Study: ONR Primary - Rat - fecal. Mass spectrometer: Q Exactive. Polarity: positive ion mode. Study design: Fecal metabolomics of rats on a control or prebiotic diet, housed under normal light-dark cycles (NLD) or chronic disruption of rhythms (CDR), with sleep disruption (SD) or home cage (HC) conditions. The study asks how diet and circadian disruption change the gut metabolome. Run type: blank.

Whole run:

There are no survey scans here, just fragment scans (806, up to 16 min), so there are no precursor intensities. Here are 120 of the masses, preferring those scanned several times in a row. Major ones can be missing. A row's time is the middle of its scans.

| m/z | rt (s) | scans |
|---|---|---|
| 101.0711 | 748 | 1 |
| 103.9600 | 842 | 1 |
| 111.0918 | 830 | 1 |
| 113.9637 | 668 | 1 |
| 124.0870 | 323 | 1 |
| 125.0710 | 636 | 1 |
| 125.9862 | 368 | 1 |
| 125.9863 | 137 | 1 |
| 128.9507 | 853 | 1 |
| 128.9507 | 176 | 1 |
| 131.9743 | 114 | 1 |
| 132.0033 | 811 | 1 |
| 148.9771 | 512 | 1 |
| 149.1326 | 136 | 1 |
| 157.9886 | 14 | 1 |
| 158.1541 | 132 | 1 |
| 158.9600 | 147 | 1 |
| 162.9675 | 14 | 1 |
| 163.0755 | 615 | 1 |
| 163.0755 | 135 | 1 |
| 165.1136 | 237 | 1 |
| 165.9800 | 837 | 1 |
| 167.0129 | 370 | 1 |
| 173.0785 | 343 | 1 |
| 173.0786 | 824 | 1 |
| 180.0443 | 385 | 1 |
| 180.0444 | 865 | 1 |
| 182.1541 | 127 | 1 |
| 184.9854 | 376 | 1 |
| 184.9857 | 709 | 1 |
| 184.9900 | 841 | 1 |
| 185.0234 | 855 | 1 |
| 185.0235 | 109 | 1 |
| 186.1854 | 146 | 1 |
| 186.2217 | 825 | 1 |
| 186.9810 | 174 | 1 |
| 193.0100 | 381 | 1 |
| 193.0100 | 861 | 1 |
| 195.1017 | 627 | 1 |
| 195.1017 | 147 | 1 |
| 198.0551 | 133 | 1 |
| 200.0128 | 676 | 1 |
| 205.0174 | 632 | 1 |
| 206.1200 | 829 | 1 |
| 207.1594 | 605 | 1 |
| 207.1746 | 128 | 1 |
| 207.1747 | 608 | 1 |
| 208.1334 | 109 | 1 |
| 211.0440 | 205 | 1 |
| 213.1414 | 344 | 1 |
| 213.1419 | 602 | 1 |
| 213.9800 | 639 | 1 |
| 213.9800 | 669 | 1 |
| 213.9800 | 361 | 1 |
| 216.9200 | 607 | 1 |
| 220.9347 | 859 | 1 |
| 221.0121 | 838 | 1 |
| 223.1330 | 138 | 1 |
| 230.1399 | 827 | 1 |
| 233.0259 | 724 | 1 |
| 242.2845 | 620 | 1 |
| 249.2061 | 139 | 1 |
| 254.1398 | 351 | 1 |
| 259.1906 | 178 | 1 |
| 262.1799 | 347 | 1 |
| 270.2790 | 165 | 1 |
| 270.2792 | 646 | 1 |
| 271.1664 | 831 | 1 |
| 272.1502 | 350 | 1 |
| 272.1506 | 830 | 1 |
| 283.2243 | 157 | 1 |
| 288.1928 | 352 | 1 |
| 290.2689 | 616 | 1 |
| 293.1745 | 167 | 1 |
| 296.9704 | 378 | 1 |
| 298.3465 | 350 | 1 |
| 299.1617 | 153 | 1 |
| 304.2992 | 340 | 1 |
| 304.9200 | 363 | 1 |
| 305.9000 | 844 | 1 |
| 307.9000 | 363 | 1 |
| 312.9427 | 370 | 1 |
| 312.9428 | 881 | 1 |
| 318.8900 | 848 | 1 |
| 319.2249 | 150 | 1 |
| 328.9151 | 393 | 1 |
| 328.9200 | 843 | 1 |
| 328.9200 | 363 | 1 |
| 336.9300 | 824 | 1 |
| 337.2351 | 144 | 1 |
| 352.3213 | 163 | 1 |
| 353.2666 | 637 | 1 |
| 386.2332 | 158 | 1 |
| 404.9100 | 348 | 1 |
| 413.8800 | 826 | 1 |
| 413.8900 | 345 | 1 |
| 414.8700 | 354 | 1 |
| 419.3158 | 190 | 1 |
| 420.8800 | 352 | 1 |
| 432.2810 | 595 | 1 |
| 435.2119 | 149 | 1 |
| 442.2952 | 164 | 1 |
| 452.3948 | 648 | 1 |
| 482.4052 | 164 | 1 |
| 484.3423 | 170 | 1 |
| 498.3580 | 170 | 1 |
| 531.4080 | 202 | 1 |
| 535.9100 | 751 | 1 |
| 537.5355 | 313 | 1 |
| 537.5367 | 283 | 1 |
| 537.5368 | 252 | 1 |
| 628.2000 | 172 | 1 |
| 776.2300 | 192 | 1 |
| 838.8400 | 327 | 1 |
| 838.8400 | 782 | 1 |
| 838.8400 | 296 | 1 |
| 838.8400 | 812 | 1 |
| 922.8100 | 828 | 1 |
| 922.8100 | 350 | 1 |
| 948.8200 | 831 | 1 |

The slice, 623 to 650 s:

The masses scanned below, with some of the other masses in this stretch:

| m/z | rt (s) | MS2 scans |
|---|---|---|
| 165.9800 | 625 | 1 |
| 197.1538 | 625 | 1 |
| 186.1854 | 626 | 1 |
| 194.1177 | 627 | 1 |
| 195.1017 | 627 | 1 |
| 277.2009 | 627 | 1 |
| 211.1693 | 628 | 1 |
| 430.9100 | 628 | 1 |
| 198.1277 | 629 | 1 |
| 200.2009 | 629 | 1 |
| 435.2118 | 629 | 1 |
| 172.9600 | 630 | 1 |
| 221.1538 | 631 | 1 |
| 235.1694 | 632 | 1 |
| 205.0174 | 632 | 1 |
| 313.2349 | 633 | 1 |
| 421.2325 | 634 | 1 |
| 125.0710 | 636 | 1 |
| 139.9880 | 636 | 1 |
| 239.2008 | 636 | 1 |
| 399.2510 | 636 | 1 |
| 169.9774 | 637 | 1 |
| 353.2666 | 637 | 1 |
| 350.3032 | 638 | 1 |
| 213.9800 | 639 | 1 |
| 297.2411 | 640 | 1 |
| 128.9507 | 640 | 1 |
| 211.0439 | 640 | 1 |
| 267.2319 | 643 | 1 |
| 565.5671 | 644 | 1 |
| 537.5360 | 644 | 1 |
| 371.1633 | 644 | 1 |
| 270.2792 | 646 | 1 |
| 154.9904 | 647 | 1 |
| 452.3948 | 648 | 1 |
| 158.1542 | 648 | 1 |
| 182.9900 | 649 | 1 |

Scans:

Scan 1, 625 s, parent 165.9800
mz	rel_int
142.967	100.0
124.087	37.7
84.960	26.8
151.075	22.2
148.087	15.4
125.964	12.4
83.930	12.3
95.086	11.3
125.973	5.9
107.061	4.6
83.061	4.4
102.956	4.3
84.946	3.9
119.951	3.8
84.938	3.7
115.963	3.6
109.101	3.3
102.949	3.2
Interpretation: Likely inorganic or metal-containing ion. A better scan would help confirm this. (p = 0.78)

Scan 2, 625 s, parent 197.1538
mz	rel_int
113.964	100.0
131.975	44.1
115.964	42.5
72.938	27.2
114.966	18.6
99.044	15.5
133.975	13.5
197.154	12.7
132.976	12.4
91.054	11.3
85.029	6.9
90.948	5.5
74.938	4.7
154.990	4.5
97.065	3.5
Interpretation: Likely inorganic or metal-containing ion. (p = 0.80)

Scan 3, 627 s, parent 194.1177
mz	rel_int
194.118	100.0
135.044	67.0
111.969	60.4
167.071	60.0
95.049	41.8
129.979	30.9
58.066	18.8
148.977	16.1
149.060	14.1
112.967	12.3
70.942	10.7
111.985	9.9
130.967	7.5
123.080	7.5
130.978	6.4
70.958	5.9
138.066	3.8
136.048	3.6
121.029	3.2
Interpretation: Likely formula C11H15NO2 ([M+H]+, ion C11H16NO2+).

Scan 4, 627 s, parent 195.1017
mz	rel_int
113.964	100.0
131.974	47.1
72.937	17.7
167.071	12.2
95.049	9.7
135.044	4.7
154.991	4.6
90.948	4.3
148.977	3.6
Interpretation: Tentative composition C11H15O3+. Some main peaks are unassigned, so the spectrum may be mixed.

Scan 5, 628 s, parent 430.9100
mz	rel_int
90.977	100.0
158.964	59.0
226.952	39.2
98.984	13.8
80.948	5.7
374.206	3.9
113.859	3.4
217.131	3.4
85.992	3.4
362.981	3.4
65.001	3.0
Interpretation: Likely salt cluster ion. (p = 0.80)

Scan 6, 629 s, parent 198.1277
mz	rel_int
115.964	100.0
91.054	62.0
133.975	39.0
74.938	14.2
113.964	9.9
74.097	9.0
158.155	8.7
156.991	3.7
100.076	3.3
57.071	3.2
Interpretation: The ion is C14H16N+. Some main peaks are unassigned, so the spectrum may be mixed.

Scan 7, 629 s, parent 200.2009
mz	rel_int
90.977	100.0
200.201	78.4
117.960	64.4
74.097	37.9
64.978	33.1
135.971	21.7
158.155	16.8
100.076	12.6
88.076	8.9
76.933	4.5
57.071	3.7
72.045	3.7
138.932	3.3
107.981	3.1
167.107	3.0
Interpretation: Likely formula C12H25NO ([M+H]+, ion C12H26NO+). Some main peaks are unassigned, so the spectrum may be mixed.

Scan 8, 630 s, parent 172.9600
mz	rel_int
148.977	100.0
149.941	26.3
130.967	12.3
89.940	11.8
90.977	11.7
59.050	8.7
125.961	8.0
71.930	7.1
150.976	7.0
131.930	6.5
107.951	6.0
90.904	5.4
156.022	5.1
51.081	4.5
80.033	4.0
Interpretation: Likely inorganic or metal-containing ion. (p = 0.80)

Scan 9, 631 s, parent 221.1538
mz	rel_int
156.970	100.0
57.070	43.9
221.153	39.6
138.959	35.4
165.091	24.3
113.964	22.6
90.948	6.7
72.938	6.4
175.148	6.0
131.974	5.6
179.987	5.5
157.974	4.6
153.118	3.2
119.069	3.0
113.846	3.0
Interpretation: Tentative composition C14H21O2+. This spectrum alone may not be enough to confirm it. Some main peaks are unassigned, so the spectrum may be mixed.

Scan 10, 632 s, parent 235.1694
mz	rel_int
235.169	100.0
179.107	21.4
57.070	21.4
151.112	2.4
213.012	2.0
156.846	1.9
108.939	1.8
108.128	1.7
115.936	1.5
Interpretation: Tentatively 3,5-Ditert-butyl-4-hydroxybenzaldehyde, CC(C)(C)c1cc(C=O)cc(C(C)(C)C)c1O or a related isomer (C15H22O2, [M+H]+). (p = 0.52).
Peaks: 57.070: C4H9+ | 151.112: C10H15O+ | 179.107: C11H15O2+ | 235.169: C15H23O2+ (precursor)
Ranked candidates for C15H22O2 [M+H]+: 3,5-Ditert-butyl-4-hydroxybenzaldehyde, CC(C)(C)c1cc(C=O)cc(C(C)(C)C)c1O: 47% | 3,5-Di-tert-butylsalicylaldehyde, CC(C)(C)c1cc(C=O)c(O)c(C(C)(C)C)c1: 7% | Cc1c(C)c(C(=O)C(C)(C)C)c(C)c(C)c1O: 5% | none of these: 41%

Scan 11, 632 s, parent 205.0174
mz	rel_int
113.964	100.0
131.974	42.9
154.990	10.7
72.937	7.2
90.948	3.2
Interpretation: Likely inorganic or metal-containing ion. (p = 0.80)

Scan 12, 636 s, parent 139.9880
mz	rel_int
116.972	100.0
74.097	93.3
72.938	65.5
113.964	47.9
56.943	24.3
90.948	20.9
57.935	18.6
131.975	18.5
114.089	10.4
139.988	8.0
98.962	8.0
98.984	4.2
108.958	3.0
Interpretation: Likely inorganic or metal-containing ion. (p = 0.80)

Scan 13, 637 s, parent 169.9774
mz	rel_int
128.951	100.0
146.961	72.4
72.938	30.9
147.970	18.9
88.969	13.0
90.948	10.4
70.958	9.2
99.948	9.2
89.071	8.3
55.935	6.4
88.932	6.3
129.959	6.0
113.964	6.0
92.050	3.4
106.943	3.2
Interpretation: Likely inorganic or metal-containing ion. (p = 0.80)

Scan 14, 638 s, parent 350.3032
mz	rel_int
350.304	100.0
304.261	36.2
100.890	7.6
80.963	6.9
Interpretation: Tentative composition C20H41NNaO2+. A better scan would help confirm this. (p = 0.74).
Peaks: 304.261: C18H35NNaO+ | 350.304: C20H41NNaO2+ (precursor)

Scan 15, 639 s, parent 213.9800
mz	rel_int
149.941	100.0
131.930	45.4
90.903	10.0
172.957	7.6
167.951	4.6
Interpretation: Likely inorganic or metal-containing ion. (p = 0.80)

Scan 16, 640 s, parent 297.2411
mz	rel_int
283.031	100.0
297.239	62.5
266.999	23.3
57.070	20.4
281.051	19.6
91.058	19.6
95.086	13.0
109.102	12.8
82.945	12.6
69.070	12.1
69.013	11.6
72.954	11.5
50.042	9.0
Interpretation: No formula scored well. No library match.

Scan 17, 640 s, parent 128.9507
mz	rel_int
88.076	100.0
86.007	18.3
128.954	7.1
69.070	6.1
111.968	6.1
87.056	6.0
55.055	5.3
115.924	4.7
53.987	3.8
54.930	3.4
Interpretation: No formula scored well. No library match.

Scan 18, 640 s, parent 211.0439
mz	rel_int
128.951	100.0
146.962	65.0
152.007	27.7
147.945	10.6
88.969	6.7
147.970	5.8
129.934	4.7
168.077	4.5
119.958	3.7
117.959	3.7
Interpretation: Likely inorganic or metal-containing ion. (p = 0.80)

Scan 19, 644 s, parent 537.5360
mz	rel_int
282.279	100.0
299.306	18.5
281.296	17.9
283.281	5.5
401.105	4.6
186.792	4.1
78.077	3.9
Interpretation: Tentatively N-[2-(hexadecanoylamino)ethyl]hexadecanamide, CCCCCCCCCCCCCCCC(=O)NCCNC(=O)CCCCCCCCCCCCCCC or a related isomer (C34H68N2O2, [M+H]+). (p = 0.51). Likely class: Fatty Acyls.
Peaks: 281.296: C18H37N2+ | 282.279: C18H36NO+ | 299.306: C18H39N2O+
Ranked candidates for C34H68N2O2 [M+H]+: N-[2-(hexadecanoylamino)ethyl]hexadecanamide, CCCCCCCCCCCCCCCC(=O)NCCNC(=O)CCCCCCCCCCCCCCC: 39% | none of these: 61%

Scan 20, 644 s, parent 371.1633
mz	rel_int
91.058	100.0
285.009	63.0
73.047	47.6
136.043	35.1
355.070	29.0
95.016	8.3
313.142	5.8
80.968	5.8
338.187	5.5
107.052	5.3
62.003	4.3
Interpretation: Likely siloxane background ion. (p = 0.95)

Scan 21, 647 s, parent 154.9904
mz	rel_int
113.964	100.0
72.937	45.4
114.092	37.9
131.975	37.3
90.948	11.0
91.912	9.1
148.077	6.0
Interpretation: Likely inorganic or metal-containing ion. (p = 0.80)

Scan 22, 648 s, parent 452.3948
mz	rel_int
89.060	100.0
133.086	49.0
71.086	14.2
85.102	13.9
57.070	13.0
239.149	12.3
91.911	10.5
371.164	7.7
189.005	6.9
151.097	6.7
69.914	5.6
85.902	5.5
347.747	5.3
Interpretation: Tentatively CCCCCCCCCCCCCCOCCOCCOCCOCCOCCO or a related isomer (C24H50O6, [M+NH4]+). (p = 0.52). Likely class: Organooxygen compounds.
Peaks: 57.070: C4H9+ | 71.086: C5H11+ | 85.102: C6H13+ | 151.097: C6H15O4+ | 239.149: C10H23O6+
Ranked candidates for C24H50O6 [M+NH4]+: CCCCCCCCCCCCCCOCCOCCOCCOCCOCCO: 34% | none of these: 66%

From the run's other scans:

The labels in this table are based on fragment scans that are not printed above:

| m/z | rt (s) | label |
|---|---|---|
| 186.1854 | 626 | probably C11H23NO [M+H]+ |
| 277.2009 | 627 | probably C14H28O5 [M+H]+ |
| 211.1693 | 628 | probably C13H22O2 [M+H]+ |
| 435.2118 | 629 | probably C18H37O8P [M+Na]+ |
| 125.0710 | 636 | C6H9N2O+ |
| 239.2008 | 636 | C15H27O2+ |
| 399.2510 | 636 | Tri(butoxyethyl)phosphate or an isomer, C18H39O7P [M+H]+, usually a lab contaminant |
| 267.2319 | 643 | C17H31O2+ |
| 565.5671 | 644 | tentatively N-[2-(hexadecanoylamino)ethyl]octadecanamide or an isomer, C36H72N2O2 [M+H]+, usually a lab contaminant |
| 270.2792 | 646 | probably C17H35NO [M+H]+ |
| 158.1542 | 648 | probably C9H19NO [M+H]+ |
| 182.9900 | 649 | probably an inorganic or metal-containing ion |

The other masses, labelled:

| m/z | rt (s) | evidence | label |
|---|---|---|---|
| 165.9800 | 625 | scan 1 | probably an inorganic or metal-containing ion |
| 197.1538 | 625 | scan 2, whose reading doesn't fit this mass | unlabelled |
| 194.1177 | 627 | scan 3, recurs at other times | probably C11H15NO2 [M+H]+ (perhaps background, or a peak's tail) |
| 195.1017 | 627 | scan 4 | tentatively C11H15O3+ (the spectrum may be mixed) |
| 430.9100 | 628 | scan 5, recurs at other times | probably a salt cluster ion (perhaps background, or a peak's tail) |
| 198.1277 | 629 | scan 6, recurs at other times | probably C14H16N+ (the spectrum may be mixed) (perhaps background, or a peak's tail) |
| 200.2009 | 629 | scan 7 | probably C12H25NO [M+H]+ (the spectrum may be mixed) |
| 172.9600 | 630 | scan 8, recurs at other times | probably an inorganic or metal-containing ion (perhaps background, or a peak's tail) |
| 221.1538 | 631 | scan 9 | tentatively C14H21O2+ (the spectrum may be mixed) |
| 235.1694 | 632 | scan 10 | tentatively 3,5-Ditert-butyl-4-hydroxybenzaldehyde or an isomer, C15H22O2 [M+H]+, usually a lab contaminant |
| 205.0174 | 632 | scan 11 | probably an inorganic or metal-containing ion |
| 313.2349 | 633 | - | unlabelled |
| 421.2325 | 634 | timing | probably [M+Na]+ of the molecule that gives 399.2510 (Tri(butoxyethyl)phosphate or an isomer), usually a lab contaminant |
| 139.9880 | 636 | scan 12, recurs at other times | probably an inorganic or metal-containing ion (perhaps background, or a peak's tail) |
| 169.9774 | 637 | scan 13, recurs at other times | probably an inorganic or metal-containing ion (perhaps background, or a peak's tail) |
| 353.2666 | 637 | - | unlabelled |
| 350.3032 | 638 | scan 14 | tentatively C20H41NNaO2+ |
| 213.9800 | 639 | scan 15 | probably an inorganic or metal-containing ion |
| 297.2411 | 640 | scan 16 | unlabelled |
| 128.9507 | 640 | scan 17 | unlabelled |
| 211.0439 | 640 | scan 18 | probably an inorganic or metal-containing ion |
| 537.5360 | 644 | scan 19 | tentatively N-[2-(hexadecanoylamino)ethyl]hexadecanamide or an isomer, C34H68N2O2 [M+H]+, usually a lab contaminant |
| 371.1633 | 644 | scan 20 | probably a siloxane background ion |
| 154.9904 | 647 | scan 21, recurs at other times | probably an inorganic or metal-containing ion (perhaps background, or a peak's tail) |
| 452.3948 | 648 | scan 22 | tentatively CCCCCCCCCCCCCCOCCOCCOCCOCCOCCO or an isomer, C24H50O6 [M+NH4]+, usually a lab contaminant |

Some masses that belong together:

- At 636 s, 2 masses probably come from one molecule, Tri(butoxyethyl)phosphate or an isomer (C18H39O7P), usually a lab contaminant: 399.2510 [M+H]+ and 421.2325 [M+Na]+.